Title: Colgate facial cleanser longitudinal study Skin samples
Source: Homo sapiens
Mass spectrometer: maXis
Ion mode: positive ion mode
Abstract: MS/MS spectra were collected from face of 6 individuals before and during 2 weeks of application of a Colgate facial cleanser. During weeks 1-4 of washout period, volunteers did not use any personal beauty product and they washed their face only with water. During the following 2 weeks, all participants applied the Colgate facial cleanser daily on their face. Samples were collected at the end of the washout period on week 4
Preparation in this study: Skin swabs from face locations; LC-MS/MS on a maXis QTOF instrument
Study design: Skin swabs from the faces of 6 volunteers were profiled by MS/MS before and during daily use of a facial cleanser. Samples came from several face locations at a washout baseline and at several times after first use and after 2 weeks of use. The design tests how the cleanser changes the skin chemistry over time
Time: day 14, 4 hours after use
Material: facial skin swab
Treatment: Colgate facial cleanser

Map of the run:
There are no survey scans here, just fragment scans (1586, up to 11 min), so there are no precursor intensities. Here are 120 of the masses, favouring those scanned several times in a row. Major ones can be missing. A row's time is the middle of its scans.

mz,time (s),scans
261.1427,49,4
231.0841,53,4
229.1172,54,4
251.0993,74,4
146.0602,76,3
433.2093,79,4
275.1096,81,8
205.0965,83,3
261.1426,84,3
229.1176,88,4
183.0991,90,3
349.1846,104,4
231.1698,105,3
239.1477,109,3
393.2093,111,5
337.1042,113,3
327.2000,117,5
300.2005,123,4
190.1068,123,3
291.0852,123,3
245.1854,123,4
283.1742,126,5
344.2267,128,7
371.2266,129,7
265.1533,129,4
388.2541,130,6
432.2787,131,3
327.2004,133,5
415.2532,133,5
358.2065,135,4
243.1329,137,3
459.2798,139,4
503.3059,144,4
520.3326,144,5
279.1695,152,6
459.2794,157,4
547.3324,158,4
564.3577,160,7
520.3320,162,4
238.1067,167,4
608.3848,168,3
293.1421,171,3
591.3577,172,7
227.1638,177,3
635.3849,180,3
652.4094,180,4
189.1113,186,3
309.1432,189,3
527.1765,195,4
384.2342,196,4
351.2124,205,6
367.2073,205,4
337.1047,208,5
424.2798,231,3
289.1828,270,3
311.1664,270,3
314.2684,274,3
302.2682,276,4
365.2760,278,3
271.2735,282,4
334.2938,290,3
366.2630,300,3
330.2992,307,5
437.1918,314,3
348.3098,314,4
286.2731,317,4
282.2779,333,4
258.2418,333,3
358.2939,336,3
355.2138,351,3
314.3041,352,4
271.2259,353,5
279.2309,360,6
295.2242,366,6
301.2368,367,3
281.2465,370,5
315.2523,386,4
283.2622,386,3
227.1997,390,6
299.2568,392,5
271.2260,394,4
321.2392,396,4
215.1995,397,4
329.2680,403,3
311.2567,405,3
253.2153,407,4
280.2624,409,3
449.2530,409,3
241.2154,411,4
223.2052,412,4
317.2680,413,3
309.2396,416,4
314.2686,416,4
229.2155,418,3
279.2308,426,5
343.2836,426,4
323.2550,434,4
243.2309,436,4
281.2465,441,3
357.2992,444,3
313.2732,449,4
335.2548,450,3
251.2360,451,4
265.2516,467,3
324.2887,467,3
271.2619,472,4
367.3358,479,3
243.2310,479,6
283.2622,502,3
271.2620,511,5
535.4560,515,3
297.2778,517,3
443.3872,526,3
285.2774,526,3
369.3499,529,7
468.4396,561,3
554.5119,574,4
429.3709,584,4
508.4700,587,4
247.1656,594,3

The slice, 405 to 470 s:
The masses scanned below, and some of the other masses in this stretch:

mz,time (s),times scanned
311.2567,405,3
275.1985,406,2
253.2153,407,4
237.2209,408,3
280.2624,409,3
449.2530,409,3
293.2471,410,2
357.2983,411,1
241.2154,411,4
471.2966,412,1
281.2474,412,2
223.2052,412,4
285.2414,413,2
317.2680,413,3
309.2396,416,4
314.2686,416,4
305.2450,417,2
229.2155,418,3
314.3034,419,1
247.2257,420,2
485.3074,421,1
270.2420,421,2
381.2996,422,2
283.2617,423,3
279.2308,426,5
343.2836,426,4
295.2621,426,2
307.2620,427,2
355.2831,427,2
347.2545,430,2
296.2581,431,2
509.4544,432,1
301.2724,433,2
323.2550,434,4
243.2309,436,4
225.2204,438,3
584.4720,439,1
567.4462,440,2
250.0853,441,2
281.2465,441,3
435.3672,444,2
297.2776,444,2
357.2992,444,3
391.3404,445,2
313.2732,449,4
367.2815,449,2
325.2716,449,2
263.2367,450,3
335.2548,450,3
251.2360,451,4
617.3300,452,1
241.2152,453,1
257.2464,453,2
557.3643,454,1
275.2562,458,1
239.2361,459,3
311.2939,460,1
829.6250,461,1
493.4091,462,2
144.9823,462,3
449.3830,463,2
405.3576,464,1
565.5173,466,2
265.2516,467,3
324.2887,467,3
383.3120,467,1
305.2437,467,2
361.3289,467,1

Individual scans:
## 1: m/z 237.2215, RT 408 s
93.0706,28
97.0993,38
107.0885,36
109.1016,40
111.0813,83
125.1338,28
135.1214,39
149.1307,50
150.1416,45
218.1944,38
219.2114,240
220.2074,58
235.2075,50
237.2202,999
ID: Composition C16H29O+; not identified further. May be an in-source fragment.
Fragment ions:
- 93.0706 C7H9+
- 109.1016 C8H13+
- 111.0813 C7H11O+
- 149.1307 C11H17+
- 219.2114 C16H27+
- 237.2202 precursor

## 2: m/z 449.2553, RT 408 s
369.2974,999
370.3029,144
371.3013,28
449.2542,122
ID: Likely 2-[2-(2-tetradecoxyethoxy)ethoxy]ethyl hydrogen sulfate, CCCCCCCCCCCCCCOCCOCCOCCOS(=O)(=O)O or a close isomer (C20H42O7S, [M+Na]+). Class: Organic sulfuric acids and derivatives.
Fragment ions:
- 369.2974 C20H42NaO4+
- 449.2542 precursor

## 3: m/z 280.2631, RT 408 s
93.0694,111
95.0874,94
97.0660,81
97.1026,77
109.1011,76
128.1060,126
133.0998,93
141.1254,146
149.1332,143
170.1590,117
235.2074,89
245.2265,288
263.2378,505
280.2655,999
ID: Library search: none. Candidate ion formulas, none certain: C18H34NO+ 0.89. Top candidate: [M+H]+ of C18H33NO. If C18H34NO+: fragment formulas: 263.2378 C18H31O+, 245.2265 C18H29+, 149.1332 C11H17+, 133.0998 C10H13+, 128.1060 C7H14NO+, 109.1011 C8H13+, 93.0694 C7H9+. Losses from the precursor: H2O + NH3 to 245.2265.

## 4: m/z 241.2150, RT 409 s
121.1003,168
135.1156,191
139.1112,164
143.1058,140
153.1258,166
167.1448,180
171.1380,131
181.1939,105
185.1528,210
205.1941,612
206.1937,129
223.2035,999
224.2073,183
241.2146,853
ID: Ion C15H29O2+, likely [M+H]+ of C15H28O2; structure open.
Fragment ions:
- 121.1003 C9H13+
- 139.1112 C9H15O+
- 143.1058 C8H15O2+
- 153.1258 C10H17O+
- 171.1380 C10H19O2+
- 181.1939 C13H25+
- 185.1528 C11H21O2+
- 205.1941 C15H25+
- 223.2035 C15H27O+
- 241.2146 precursor

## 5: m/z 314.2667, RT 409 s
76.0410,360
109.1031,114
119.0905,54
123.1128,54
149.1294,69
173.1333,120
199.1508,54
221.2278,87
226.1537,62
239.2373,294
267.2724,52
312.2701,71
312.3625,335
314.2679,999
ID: Ion formula probably C18H36NO3+.

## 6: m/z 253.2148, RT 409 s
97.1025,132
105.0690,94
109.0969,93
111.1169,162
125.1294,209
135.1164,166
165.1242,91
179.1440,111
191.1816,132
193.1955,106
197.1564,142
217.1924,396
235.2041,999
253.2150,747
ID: Ion C16H29O2+, likely [M+H]+ of C16H28O2; structure open. A better scan would help confirm this.
Fragment ions:
- 105.0690 C8H9+
- 111.1169 C8H15+
- 135.1164 C10H15+
- 193.1955 C14H25+
- 235.2041 C16H27O+
- 253.2150 precursor

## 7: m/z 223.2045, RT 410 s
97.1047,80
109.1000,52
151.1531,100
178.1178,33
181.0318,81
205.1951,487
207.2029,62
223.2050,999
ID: Appears at about the same time as scan 4, and together they fit one molecule, C15H28O2, as [M+H]+ there and [M+H-H2O]+ here. From this scan alone: [M+H]+ of C15H26O; best candidate, uncertain: Guaiol(-), CC1CCC(C(C)(C)O)CC2=C1CCC2C.
Possible structures for C15H26O [M+H]+ (probability):
- Guaiol(-), CC1CCC(C(C)(C)O)CC2=C1CCC2C, p=61%
- 1,2,3,6-tetramethyltricyclo[5.3.1.03,8]undecan-2-ol, CC1CCC2(C)C3CCC(C)(CC13)C2(C)O, p=7%
- 4-tert-butyl-2-prop-2-enyl-8-oxabicyclo[5.2.0]nonane, C=CCC1CC(C(C)(C)C)CCC2OCC12, p=4%
- something else, p=28%
Fragment ions:
- 109.1000 C8H13+
- 205.1951 C15H25+
- 223.2050 precursor

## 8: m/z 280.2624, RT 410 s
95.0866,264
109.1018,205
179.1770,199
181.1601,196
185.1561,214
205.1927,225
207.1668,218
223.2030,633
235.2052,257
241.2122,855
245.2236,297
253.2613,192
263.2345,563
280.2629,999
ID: Ion formula probably C18H34NO+.

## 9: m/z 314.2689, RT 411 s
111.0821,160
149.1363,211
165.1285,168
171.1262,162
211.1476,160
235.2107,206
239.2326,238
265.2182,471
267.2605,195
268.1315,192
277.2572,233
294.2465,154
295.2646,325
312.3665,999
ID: Ion formula probably C18H36NO3+. Some main peaks are unassigned, so the spectrum may be mixed.

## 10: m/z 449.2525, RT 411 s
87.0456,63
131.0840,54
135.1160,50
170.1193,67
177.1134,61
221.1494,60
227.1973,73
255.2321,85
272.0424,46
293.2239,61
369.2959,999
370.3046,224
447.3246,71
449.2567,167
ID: Likely 2-[2-(2-tetradecoxyethoxy)ethoxy]ethyl hydrogen sulfate, CCCCCCCCCCCCCCOCCOCCOCCOS(=O)(=O)O or a close isomer (C20H42O7S, [M+Na]+). Class: Organic sulfuric acids and derivatives. A better scan would help confirm this.
Fragment ions:
- 131.0840 C10H11+
- 135.1160 C10H15+
- 255.2321 C16H31O2+
- 293.2239 C17H34NaS+
- 369.2959 C20H42NaO4+
- 449.2567 precursor

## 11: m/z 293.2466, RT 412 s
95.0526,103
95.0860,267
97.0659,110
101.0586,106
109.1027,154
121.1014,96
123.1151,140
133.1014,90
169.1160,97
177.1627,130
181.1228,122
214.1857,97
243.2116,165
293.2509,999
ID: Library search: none. No formula scored well. By mass alone: 133.1014 C10H13+, 121.1014 C9H13+, 95.0860 C7H11+.

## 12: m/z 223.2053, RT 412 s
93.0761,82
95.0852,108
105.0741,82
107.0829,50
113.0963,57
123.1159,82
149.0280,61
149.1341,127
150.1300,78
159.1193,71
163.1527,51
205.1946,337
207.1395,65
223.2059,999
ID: Elutes with scan 4, and together they fit one molecule, C15H28O2, as [M+H]+ there and [M+H-H2O]+ here. So this ion is probably C15H27O+.

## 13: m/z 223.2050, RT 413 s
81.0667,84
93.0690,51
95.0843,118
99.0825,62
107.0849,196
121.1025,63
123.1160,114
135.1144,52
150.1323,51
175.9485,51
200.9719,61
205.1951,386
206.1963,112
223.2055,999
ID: Comes out with scan 4, and the two masses fit one molecule, C15H28O2, as [M+H]+ there and [M+H-H2O]+ here. The ion is then C15H27O+.
Possible structures for C15H26O [M+H]+ (probability):
- Bisabolol, CC(C)=CCCC(C)(O)C1CC=C(C)CC1, p=34%
- b-Eudesmol, C=C1CCCC2(C)CCC(C(C)(C)O)CC12, p=5%
- something else, p=61%
Fragment ions:
- 93.0690 C7H9+
- 95.0843 C7H11+
- 107.0849 C8H11+
- 123.1160 C9H15+
- 205.1951 C15H25+
- 223.2055 precursor

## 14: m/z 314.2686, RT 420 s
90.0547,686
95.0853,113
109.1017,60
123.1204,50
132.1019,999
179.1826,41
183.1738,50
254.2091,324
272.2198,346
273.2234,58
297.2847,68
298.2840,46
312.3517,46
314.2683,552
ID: Ion C18H36NO3+, likely [M+H]+ of C18H35NO3; structure open. Class: Carboxylic acids and derivatives.
Fragment ions:
- 90.0547 C3H8NO2+
- 95.0853 C7H11+
- 109.1017 C8H13+
- 132.1019 C6H14NO2+
- 183.1738 C12H23O+
- 254.2091 C15H28NO2+
- 272.2198 C15H30NO3+
- 314.2683 precursor

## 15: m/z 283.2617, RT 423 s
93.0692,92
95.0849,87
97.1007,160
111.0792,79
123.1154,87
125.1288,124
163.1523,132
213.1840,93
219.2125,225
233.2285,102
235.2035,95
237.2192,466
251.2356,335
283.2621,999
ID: Composition C18H35O2+; not identified further. Class: Fatty Acyls.
Fragment ions:
- 93.0692 C7H9+
- 95.0849 C7H11+
- 97.1007 C7H13+
- 111.0792 C7H11O+
- 123.1154 C9H15+
- 213.1840 C13H25O2+
- 235.2035 C16H27O+
- 237.2192 C16H29O+
- 251.2356 C17H31O+
- 283.2621 precursor

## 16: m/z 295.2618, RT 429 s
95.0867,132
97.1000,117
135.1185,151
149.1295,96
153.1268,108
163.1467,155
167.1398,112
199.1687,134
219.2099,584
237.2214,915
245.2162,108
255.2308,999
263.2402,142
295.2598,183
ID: Composition C19H35O2+; not identified further.
Fragment ions:
- 97.1000 C7H13+
- 153.1268 C10H17O+
- 163.1467 C12H19+
- 199.1687 C12H23O2+
- 219.2099 C16H27+
- 237.2214 C16H29O+
- 255.2308 C16H31O2+
- 295.2598 precursor

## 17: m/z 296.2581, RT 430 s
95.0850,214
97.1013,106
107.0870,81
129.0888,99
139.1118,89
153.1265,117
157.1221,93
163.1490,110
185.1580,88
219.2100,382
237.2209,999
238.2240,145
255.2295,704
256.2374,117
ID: Composition C18H34NO2+; not identified further. Another ion of the same compound would help confirm this.
Fragment ions:
- 95.0850 C7H11+
- 97.1013 C7H13+
- 139.1118 C9H15O+
- 153.1265 C10H17O+
- 157.1221 C9H17O2+
- 219.2100 C16H27+
- 237.2209 C16H29O+
- 255.2295 C16H31O2+

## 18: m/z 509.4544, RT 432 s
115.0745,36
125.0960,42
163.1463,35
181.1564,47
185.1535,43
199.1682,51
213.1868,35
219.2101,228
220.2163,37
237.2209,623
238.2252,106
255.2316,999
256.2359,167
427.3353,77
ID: Composition C32H61O4+; not identified further.
Fragment ions:
- 125.0960 C8H13O+
- 185.1535 C11H21O2+
- 199.1682 C12H23O2+
- 219.2101 C16H27+
- 237.2209 C16H29O+
- 255.2316 C16H31O2+

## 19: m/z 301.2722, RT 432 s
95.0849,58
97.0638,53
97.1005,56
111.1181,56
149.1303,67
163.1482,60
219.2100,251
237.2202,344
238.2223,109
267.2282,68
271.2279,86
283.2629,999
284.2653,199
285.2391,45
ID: Ion C18H37O3+, likely [M+H]+ of C18H36O3; structure open. Class: Fatty Acyls.
Possible structures for C18H36O3 [M+H]+ (probability):
- ethyl 16-hydroxyhexadecanoate, CCOC(=O)CCCCCCCCCCCCCCCO, p=6%
- ethyl 3-hydroxyhexadecanoate, CCCCCCCCCCCCCC(O)CC(=O)OCC, p=5%
- something else, p=89%
Fragment ions:
- 95.0849 C7H11+
- 97.0638 C6H9O+
- 97.1005 C7H13+
- 163.1482 C12H19+
- 219.2100 C16H27+
- 237.2202 C16H29O+
- 271.2279 C16H31O3+
- 283.2629 C18H35O2+
- 285.2391 C17H33O3+

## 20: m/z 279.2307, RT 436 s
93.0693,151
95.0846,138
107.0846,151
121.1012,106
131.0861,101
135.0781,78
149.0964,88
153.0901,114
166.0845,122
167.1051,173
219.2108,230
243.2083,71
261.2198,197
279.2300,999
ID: Composition C18H31O2+; not identified further.
Fragment ions:
- 93.0693 C7H9+
- 95.0846 C7H11+
- 107.0846 C8H11+
- 121.1012 C9H13+
- 131.0861 C10H11+
- 149.0964 C10H13O+
- 153.0901 C9H13O2+
- 167.1051 C10H15O2+
- 219.2108 C16H27+
- 243.2083 C18H27+
- 261.2198 C18H29O+
- 279.2300 precursor

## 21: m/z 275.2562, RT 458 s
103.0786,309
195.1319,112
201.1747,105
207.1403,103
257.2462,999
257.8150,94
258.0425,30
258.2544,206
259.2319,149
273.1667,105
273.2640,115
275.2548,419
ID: Ion formula probably C16H35O3+. A better scan would help confirm this.
Fragment ions:
- 257.2462 C16H33O2+
- 275.2548 precursor

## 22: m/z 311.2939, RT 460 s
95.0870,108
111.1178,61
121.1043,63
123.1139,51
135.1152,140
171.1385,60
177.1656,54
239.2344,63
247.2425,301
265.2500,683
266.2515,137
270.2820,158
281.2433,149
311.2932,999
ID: Ion C20H39O2+, likely [M+H]+ of C20H38O2; structure open. Class: Fatty Acyls.
Fragment ions:
- 135.1152 C10H15+
- 171.1385 C10H19O2+
- 239.2344 C16H31O+
- 247.2425 C18H31+
- 265.2500 C18H33O+
- 311.2932 precursor

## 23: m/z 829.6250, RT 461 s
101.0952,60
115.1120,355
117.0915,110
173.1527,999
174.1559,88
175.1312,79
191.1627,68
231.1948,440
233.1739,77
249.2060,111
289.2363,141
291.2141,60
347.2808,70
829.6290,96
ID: Ion C43H89O14+, likely [M+H]+ of C43H88O14; structure open. Class: Organooxygen compounds. A better scan would help confirm this.
Possible structures for C43H88O14 [M+H]+ (probability):
- CCCCOC(C)COC(C)COC(C)COC(C)COC(C)COC(C)COC(C)COC(C)COC(C)COC(C)COC(C)COC(C)COC(C)CO, p=15%
- CCCCOCC(C)OCC(C)OCC(C)OCC(C)OCC(C)OCC(C)OCC(C)OCC(C)OCC(C)OCC(C)OCC(C)OCC(C)OCC(C)O (in silico), p=6%
- CCCCOCCCOCCCOCCCOCCCOCCCOCCCOCCCOCCCOCCCOCCCOCCCOCCCOCCCO, p=4%
- something else, p=75%
Fragment ions:
- 101.0952 C6H13O+
- 115.1120 C7H15O+
- 117.0915 C6H13O2+
- 173.1527 C10H21O2+
- 175.1312 C9H19O3+
- 191.1627 C10H23O3+
- 231.1948 C13H27O3+
- 233.1739 C12H25O4+
- 249.2060 C13H29O4+
- 289.2363 C16H33O4+
- 291.2141 C15H31O5+
- 347.2808 C19H39O5+
- 829.6290 precursor

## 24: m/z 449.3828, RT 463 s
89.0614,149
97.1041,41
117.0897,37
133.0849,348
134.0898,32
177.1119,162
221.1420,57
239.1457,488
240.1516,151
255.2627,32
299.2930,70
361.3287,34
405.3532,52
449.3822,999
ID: Composition C25H53O6+; not identified further. A better scan would help confirm this.

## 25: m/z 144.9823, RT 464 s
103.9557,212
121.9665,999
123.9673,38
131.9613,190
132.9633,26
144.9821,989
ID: Ion formula probably C5H2N2NaS+. A better scan would help confirm this. Some main peaks are unassigned, so the spectrum may be mixed.

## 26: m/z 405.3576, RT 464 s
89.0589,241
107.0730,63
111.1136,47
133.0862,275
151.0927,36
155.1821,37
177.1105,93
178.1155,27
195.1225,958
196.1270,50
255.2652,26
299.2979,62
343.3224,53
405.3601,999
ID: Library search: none. Candidate ion formulas, none certain: C23H49O5+ 0.49. By mass alone: 89.0589 C4H9O2+. Commonly read as 89.0589 (polyethylene glycol unit), though other structures fit.

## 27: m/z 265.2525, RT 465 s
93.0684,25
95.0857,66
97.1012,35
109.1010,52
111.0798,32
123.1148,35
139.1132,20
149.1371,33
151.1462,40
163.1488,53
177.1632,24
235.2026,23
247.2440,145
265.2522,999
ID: Composition C18H33O+; not identified further.

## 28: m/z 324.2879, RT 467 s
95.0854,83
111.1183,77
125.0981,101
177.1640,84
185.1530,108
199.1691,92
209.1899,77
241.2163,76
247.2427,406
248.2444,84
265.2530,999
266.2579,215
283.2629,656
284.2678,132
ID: Ion formula probably C20H38NO2+.
Fragment ions:
- 95.0854 C7H11+
- 177.1640 C13H21+
- 185.1530 C11H21O2+
- 199.1691 C12H23O2+
- 209.1899 C14H25O+
- 241.2163 C15H29O2+
- 247.2427 C18H31+
- 265.2530 C18H33O+
- 283.2629 C18H35O2+

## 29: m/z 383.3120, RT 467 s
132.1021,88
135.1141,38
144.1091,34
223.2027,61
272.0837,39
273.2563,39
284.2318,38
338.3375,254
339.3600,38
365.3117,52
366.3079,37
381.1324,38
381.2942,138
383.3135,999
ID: Ion formula probably C23H43O4+. A better scan would help confirm this.

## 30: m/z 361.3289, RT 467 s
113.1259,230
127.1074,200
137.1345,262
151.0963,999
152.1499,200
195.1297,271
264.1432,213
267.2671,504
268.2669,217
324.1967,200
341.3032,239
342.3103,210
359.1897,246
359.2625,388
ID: Ion formula probably C21H45O4+. A better scan would help confirm this.

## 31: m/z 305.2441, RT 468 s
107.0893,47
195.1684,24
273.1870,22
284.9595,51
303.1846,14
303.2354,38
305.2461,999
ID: Ion formula probably C20H33O2+. A better scan would help confirm this.

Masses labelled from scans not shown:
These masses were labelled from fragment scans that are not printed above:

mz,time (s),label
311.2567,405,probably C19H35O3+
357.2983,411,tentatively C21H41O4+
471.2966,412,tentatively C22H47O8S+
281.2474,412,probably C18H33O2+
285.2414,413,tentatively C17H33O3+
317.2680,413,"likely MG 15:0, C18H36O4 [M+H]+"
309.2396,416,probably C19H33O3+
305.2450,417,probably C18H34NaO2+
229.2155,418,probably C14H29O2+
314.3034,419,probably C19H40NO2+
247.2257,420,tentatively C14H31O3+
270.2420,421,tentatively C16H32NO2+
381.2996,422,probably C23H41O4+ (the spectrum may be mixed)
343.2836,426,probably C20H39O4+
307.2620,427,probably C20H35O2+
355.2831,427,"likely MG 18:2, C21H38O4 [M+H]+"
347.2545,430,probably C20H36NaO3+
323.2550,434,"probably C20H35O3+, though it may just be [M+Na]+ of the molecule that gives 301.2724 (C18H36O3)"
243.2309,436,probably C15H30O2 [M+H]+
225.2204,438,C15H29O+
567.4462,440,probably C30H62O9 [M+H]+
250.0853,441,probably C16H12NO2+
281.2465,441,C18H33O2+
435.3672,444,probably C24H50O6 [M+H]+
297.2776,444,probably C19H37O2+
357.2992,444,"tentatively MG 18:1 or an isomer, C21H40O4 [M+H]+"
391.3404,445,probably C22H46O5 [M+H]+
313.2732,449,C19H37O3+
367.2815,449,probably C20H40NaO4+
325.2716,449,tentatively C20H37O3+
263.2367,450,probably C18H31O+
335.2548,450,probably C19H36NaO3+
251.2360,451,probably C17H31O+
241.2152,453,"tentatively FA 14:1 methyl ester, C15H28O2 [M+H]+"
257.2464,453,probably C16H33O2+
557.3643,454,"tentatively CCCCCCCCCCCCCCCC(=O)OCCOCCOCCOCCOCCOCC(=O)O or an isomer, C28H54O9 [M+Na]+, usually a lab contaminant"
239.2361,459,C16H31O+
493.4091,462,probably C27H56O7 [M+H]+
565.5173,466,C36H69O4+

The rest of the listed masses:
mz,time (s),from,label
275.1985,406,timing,probably [M+Na]+ of the molecule that gives 253.2153 (C16H28O2)
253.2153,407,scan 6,probably C16H28O2 [M+H]+
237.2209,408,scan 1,C16H29O+
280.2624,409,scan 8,tentatively C18H34NO+
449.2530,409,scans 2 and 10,"likely 2-[2-(2-tetradecoxyethoxy)ethoxy]ethyl hydrogen sulfate or an isomer, C20H42O7S [M+Na]+, usually a lab contaminant"
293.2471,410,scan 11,unknown
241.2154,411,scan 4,probably C15H28O2 [M+H]+
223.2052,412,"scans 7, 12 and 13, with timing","tentatively Guaiol(-), C15H26O [M+H]+, though it may just be [M+H-H2O]+ of the molecule that gives 241.2154 (C15H28O2)"
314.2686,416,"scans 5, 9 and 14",probably C18H35NO3 [M+H]+
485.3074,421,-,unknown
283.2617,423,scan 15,C18H35O2+
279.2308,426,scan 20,C18H31O2+
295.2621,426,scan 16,C19H35O2+
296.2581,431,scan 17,probably C18H34NO2+
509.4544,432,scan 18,C32H61O4+
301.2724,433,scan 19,probably C18H36O3 [M+H]+
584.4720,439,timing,probably [M+NH4]+ of the molecule that gives 567.4462 (C30H62O9)
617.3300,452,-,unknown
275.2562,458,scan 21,tentatively C16H35O3+
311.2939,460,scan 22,probably C20H38O2 [M+H]+
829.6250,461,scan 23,probably C43H88O14 [M+H]+
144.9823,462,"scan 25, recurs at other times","tentatively C5H2N2NaS+ (the spectrum may be mixed) (perhaps background, or a peak's tail)"
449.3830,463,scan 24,probably C25H53O6+
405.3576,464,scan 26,unknown
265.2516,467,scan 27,probably C18H33O+
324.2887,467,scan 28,tentatively C20H38NO2+
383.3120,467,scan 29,tentatively C23H43O4+
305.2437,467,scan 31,tentatively C20H33O2+
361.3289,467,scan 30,tentatively C21H45O4+

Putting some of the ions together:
- At 407 s, 2 masses probably come from one molecule, C16H28O2: 253.2153 [M+H]+ and 275.1985 [M+Na]+.
- At 440 s, 2 masses probably come from one molecule, C30H62O9: 567.4462 [M+H]+ and 584.4720 [M+NH4]+.